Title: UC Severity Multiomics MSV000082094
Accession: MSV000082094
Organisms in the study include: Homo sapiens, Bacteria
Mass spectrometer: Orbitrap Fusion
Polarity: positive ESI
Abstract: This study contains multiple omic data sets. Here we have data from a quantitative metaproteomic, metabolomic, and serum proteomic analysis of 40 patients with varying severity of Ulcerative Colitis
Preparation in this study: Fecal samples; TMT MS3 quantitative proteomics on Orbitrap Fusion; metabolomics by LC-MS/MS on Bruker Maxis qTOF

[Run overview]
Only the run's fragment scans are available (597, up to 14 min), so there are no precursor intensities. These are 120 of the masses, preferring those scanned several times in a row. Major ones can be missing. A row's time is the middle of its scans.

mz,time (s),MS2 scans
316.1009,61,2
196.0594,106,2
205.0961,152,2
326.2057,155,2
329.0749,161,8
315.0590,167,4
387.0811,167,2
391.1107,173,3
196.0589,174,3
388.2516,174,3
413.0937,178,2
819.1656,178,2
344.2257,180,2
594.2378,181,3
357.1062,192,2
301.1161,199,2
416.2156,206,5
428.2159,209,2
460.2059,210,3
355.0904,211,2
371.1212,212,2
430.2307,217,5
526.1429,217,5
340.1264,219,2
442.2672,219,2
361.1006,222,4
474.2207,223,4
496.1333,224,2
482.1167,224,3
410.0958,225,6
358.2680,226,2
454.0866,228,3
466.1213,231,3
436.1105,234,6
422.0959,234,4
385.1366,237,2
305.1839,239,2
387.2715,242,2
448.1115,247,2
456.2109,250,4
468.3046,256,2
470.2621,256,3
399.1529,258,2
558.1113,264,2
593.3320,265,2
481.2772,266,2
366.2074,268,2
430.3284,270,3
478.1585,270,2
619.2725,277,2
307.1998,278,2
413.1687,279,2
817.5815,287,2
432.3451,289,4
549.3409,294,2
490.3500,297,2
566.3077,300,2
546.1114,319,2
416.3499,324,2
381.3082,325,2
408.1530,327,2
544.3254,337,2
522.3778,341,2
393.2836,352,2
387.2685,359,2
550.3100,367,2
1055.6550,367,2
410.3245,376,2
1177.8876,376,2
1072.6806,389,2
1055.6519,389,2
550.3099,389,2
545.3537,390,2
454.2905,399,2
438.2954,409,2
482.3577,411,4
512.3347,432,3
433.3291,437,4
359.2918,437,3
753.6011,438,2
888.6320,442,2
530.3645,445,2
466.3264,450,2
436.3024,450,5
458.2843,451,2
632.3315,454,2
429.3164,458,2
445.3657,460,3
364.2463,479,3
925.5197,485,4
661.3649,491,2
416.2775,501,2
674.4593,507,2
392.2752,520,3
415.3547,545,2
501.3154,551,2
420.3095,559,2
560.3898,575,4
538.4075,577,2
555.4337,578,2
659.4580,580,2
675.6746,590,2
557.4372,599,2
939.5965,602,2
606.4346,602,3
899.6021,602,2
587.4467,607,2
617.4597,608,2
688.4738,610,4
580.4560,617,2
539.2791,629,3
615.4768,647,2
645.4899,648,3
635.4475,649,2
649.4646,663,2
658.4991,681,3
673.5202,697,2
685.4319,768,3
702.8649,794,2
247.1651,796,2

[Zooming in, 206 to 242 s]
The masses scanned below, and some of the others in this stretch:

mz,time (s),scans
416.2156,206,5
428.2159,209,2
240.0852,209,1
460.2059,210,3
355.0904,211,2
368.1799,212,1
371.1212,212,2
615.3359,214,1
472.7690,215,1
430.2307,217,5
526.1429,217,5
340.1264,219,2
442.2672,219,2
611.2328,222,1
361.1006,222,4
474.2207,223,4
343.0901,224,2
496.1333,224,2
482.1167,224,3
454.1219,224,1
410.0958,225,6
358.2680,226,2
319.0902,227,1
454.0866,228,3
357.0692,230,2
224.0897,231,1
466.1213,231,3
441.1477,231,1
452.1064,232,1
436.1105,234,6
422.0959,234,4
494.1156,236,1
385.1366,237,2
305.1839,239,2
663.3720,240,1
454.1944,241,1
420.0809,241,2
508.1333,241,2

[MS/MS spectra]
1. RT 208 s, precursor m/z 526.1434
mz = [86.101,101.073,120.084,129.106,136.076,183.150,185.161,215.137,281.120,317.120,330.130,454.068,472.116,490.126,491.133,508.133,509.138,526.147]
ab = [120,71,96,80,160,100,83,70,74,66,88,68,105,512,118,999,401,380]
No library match. Tentative formulas, best first: C25H24N3O10+ 0.40. Precursor loses H2O to 508.133, 2 H2O to 490.126, 3 H2O to 472.116.

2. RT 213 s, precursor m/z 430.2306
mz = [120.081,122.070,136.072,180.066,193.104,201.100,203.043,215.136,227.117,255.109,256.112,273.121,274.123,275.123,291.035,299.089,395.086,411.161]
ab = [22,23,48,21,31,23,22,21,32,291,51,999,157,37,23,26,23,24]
Ion formula probably C23H32N3O5+. (p = 0.84).
Peak formulas, by exact mass:
  136.072: C3H10N3O3+
  273.121: C15H17N2O3+ loss of C8H15NO2

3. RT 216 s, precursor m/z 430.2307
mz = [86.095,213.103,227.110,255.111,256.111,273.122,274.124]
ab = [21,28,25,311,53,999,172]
C23H32N3O5+; most likely C23H31N3O5 as [M+H]+. No structure assigned. (p = 0.73).
Peak formulas, by exact mass:
  255.111: C15H15N2O2+ loss of C8H17NO3
  273.122: C15H17N2O3+ loss of C8H15NO2

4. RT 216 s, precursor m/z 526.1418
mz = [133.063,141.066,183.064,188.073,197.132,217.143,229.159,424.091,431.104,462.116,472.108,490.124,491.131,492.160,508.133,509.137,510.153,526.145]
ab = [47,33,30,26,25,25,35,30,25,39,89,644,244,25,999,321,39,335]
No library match. Tentative formulas, best first: C25H24N3O10+ 0.11. Precursor loses H2O to 508.133, 2 H2O to 490.124.

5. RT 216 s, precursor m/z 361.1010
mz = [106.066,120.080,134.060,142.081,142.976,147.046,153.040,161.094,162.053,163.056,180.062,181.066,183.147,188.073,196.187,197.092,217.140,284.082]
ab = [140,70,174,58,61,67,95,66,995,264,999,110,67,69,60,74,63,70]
C17H17N2O7+; most likely C17H16N2O7 as [M+H]+. No structure assigned.

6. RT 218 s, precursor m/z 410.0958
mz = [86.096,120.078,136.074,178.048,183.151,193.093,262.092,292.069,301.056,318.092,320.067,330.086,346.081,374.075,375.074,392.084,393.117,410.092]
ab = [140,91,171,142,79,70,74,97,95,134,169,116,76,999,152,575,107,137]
C20H16N3O7+; most likely C20H15N3O7 as [M+H]+. No structure assigned. A better scan would help confirm this. (p = 0.91).
Peak formulas, by exact mass:
  136.074: C8H10NO+
  178.048: C9H8NO3+
  320.067: C17H10N3O4+ loss of C3H6O3
  330.086: C19H12N3O3+ loss of CH4O4
  346.081: C19H12N3O4+ loss of CH2O2 + H2O
  374.075: C20H12N3O5+ loss of 2 H2O
  392.084: C20H14N3O6+ loss of H2O

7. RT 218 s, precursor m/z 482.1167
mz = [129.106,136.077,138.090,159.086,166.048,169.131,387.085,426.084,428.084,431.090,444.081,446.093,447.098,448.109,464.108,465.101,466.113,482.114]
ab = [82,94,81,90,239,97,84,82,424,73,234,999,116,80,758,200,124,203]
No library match. No confident formula. Precursor loses H2O to 464.108, 3 H2O to 428.084.

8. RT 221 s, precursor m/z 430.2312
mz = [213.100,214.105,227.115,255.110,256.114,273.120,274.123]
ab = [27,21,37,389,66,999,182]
C23H32N3O5+; most likely C23H31N3O5 as [M+H]+. No structure assigned. (p = 0.73).
Peak formulas, by exact mass:
  273.120: C15H17N2O3+ loss of C8H15NO2

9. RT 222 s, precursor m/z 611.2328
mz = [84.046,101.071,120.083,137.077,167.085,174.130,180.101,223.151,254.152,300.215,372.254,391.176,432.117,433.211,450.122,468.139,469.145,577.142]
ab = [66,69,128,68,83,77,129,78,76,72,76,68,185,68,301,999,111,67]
C33H34F3N2O6+ fits the precursor's mass; [M+H]+ of C33H33F3N2O6. Structure not assigned.
Peak formulas, by exact mass:
  101.071: C4H9N2O+
  120.083: C5H11FNO+
  174.130: C9H17FNO+
  223.151: C11H21F2O2+
  254.152: C17H20NO+
  468.139: C26H21F3NO4+ loss of C7H13NO2

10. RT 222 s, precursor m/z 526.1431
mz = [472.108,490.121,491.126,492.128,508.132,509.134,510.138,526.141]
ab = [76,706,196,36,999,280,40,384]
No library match. No confident formula. Precursor loses H2O to 508.132, 2 H2O to 490.121.

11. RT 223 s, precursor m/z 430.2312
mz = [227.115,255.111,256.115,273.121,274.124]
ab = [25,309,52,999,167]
C23H32N3O5+; most likely C23H31N3O5 as [M+H]+. No structure assigned. (p = 0.73).
Peak formulas, by exact mass:
  255.111: C15H15N2O2+ loss of C8H17NO3
  273.121: C15H17N2O3+ loss of C8H15NO2

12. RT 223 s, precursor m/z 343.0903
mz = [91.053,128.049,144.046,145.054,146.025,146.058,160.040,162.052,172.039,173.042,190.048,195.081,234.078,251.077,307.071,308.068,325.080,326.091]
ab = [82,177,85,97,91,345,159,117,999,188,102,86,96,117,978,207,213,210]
C17H15N2O6+; most likely C17H14N2O6 as [M+H]+. No structure assigned. (p = 0.88).
Peak formulas, by exact mass:
  91.053: C7H7+
  128.049: C9H6N+
  160.040: C9H6NO2+ loss of C8H9NO4
  172.039: C10H6NO2+ loss of C7H9NO4
  190.048: C10H8NO3+ loss of C7H7NO3
  195.081: C14H11O+ loss of C3H4N2O5
  307.071: C17H11N2O4+ loss of 2 H2O
  325.080: C17H13N2O5+ loss of H2O

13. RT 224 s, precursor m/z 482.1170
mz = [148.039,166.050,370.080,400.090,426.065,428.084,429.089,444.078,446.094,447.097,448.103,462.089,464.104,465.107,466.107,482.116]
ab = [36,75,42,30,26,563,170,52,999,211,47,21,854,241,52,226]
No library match. Tentative formulas, best first: C21H19F3N3O7+ 0.12. Precursor loses 3 H2O to 428.084.

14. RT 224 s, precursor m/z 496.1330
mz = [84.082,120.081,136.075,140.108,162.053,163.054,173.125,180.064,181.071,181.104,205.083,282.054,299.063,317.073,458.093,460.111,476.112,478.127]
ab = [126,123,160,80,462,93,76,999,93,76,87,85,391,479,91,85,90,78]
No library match. No confident formula. Low-mass fragments fit 140.108 C8H14NO+, 120.081 C8H10N+, 84.082 C5H10N+.

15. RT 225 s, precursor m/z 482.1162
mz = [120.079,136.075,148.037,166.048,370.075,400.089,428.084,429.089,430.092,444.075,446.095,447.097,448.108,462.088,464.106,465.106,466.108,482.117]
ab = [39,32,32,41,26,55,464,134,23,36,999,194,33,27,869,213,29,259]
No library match. No confident formula. Precursor loses H2O to 464.106, 2 H2O to 446.095, 3 H2O to 428.084.

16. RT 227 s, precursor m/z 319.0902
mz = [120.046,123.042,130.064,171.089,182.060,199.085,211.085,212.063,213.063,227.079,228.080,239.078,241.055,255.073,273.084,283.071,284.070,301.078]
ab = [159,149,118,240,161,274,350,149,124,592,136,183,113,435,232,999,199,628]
C15H15N2O6+; most likely C15H14N2O6 as [M+H]+. No structure assigned. (p = 0.94).
Peak formulas, by exact mass:
  123.042: C7H7O2+ loss of C8H8N2O4
  130.064: C9H8N+ loss of C6H7NO6
  182.060: C12H8NO+ loss of C3H7NO5
  199.085: C12H11N2O+ loss of C3H4O5
  211.085: C13H11N2O+ loss of C2H4O5
  227.079: C13H11N2O2+ loss of C2H4O4
  273.084: C14H13N2O4+ loss of CH2O2
  283.071: C15H11N2O4+ loss of 2 H2O
  301.078: C15H13N2O5+ loss of H2O

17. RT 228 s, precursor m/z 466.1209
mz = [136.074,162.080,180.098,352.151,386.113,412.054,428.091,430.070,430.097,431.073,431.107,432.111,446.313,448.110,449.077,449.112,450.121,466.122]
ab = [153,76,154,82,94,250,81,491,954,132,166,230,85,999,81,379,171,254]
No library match. No confident formula. Precursor loses H2O to 448.110.

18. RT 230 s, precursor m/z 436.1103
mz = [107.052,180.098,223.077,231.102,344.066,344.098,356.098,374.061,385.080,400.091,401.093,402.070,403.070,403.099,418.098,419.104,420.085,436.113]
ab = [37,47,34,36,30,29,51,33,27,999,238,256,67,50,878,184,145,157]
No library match. Tentative formulas, best first: C23H16F2N3O4+ 0.25; C20H17F3N3O5+ 0.10. Precursor loses H2O to 418.098, 2 H2O to 400.091.

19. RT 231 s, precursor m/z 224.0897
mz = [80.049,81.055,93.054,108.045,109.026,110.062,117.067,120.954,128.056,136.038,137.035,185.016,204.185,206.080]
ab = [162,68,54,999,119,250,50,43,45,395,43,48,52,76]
C11H14NO4+; most likely C11H13NO4 as [M+H]+. No structure assigned. (p = 0.95). Likely class: Benzene and substituted derivatives.
Ranked candidates for C11H13NO4 [M+H]+:
  5-(butanoylamino)-2-hydroxybenzoic acid, CCCC(=O)Nc1ccc(O)c(C(=O)O)c1 (0.48)
  2-hydroxy-5-(2-methylpropanoylamino)benzoic acid, CC(C)C(=O)Nc1ccc(O)c(C(=O)O)c1 (0.06)
  other (0.46)
Peak formulas, by exact mass:
  80.049: C5H6N+ loss of C6H8O4
  93.054: C3H9O3+ loss of C8H5NO
  108.045: C6H6NO+ loss of C5H8O3
  136.038: C7H6NO2+ loss of C4H8O2
  206.080: C11H12NO3+ loss of H2O

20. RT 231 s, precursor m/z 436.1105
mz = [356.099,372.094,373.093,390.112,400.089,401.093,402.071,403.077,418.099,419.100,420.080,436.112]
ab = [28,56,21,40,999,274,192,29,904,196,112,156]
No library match. No confident formula. Precursor loses H2O to 418.099, 2 H2O to 400.089.

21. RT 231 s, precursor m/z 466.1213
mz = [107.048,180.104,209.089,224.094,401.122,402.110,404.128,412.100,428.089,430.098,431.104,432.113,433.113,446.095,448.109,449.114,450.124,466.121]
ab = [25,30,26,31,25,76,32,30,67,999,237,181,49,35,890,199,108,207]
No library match. Tentative formulas, best first: C16H25N3O11P+ 0.15. Precursor loses 2 H2O to 430.098.

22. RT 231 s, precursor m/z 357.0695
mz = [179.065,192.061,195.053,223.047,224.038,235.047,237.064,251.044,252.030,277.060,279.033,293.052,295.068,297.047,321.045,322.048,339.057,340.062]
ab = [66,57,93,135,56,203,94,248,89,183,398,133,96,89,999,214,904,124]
C17H13N2O7+; most likely C17H12N2O7 as [M+H]+. No structure assigned. (p = 0.96).
Peak formulas, by exact mass:
  195.053: C12H7N2O+ loss of C5H6O6
  237.064: C14H9N2O2+ loss of C3H4O5
  277.060: C16H9N2O3+ loss of CH4O4
  339.057: C17H11N2O6+ loss of H2O

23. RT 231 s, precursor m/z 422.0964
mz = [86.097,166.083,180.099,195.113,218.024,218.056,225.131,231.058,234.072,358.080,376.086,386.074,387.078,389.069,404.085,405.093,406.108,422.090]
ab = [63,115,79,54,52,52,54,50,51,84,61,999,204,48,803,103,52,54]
Ion formula probably C21H16N3O7+. (p = 0.66).
Peak formulas, by exact mass:
  218.056: C10H8N3O3+
  358.080: C20H12N3O4+ loss of CH2O2 + H2O
  386.074: C21H12N3O5+ loss of 2 H2O
  404.085: C21H14N3O6+ loss of H2O

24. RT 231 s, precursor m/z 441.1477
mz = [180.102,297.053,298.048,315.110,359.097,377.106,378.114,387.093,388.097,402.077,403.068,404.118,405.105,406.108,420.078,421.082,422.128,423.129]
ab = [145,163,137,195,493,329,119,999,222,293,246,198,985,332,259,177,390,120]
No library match. Tentative formulas, best first: C19H25N2O10+ 0.12.

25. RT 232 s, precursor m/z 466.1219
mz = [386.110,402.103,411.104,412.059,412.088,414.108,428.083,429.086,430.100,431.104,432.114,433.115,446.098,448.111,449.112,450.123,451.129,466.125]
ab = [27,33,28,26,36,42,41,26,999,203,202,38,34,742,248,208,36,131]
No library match. No confident formula. Precursor loses H2O to 448.111, 2 H2O to 430.100.

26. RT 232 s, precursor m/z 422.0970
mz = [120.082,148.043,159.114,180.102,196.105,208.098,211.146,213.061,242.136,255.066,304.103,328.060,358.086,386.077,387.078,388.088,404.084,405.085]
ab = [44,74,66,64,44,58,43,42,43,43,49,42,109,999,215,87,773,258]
Ion formula probably C21H16N3O7+. (p = 0.66).
Peak formulas, by exact mass:
  255.066: C15H11O4+ loss of C6H5N3O3
  386.077: C21H12N3O5+ loss of 2 H2O
  404.084: C21H14N3O6+ loss of H2O

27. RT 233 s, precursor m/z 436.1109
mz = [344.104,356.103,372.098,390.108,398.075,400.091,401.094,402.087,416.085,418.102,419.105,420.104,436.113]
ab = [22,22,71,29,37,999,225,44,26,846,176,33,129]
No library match. No confident formula. Precursor loses H2O to 418.102, 2 H2O to 400.091.

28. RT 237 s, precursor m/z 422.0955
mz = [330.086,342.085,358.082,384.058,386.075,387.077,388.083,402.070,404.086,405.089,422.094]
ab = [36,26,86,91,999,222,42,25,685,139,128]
Ion formula probably C21H16N3O7+. (p = 0.66).
Peak formulas, by exact mass:
  358.082: C20H12N3O4+ loss of CH2O2 + H2O
  386.075: C21H12N3O5+ loss of 2 H2O
  404.086: C21H14N3O6+ loss of H2O
  422.094: C21H16N3O7+ (precursor)

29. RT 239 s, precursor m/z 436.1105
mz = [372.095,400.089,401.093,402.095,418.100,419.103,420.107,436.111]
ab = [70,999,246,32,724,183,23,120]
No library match. Tentative formulas, best first: C23H16F2N3O4+ 0.25. Precursor loses H2O to 418.100, 2 H2O to 400.089.

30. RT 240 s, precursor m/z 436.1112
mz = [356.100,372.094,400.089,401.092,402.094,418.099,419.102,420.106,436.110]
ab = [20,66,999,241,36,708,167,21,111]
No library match. Tentative formulas, best first: C20H17F3N3O5+ 0.21. Precursor loses H2O to 418.099, 2 H2O to 400.089.

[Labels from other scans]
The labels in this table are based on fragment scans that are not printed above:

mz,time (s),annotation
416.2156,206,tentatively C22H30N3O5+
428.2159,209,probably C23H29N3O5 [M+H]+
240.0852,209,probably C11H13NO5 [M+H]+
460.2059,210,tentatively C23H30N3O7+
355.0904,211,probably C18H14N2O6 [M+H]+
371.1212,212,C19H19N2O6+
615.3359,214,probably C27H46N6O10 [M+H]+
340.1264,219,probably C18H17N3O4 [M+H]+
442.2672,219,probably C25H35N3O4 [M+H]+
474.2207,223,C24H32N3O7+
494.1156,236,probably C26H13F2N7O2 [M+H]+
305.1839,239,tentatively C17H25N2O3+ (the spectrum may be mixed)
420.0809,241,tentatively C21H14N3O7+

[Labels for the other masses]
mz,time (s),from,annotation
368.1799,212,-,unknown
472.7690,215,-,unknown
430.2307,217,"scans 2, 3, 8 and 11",probably C23H31N3O5 [M+H]+
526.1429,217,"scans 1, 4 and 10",unknown
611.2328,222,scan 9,probably C33H33F3N2O6 [M+H]+
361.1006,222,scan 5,probably C17H16N2O7 [M+H]+
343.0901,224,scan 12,probably C17H14N2O6 [M+H]+
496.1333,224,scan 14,unknown
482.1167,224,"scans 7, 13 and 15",unknown
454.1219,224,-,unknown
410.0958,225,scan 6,probably C20H15N3O7 [M+H]+
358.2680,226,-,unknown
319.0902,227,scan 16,probably C15H14N2O6 [M+H]+
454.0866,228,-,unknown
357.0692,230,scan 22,probably C17H12N2O7 [M+H]+
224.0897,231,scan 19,probably C11H13NO4 [M+H]+
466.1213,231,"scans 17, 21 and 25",unknown
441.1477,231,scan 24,unknown
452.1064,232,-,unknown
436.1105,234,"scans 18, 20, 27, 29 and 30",unknown
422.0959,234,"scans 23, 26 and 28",tentatively C21H16N3O7+
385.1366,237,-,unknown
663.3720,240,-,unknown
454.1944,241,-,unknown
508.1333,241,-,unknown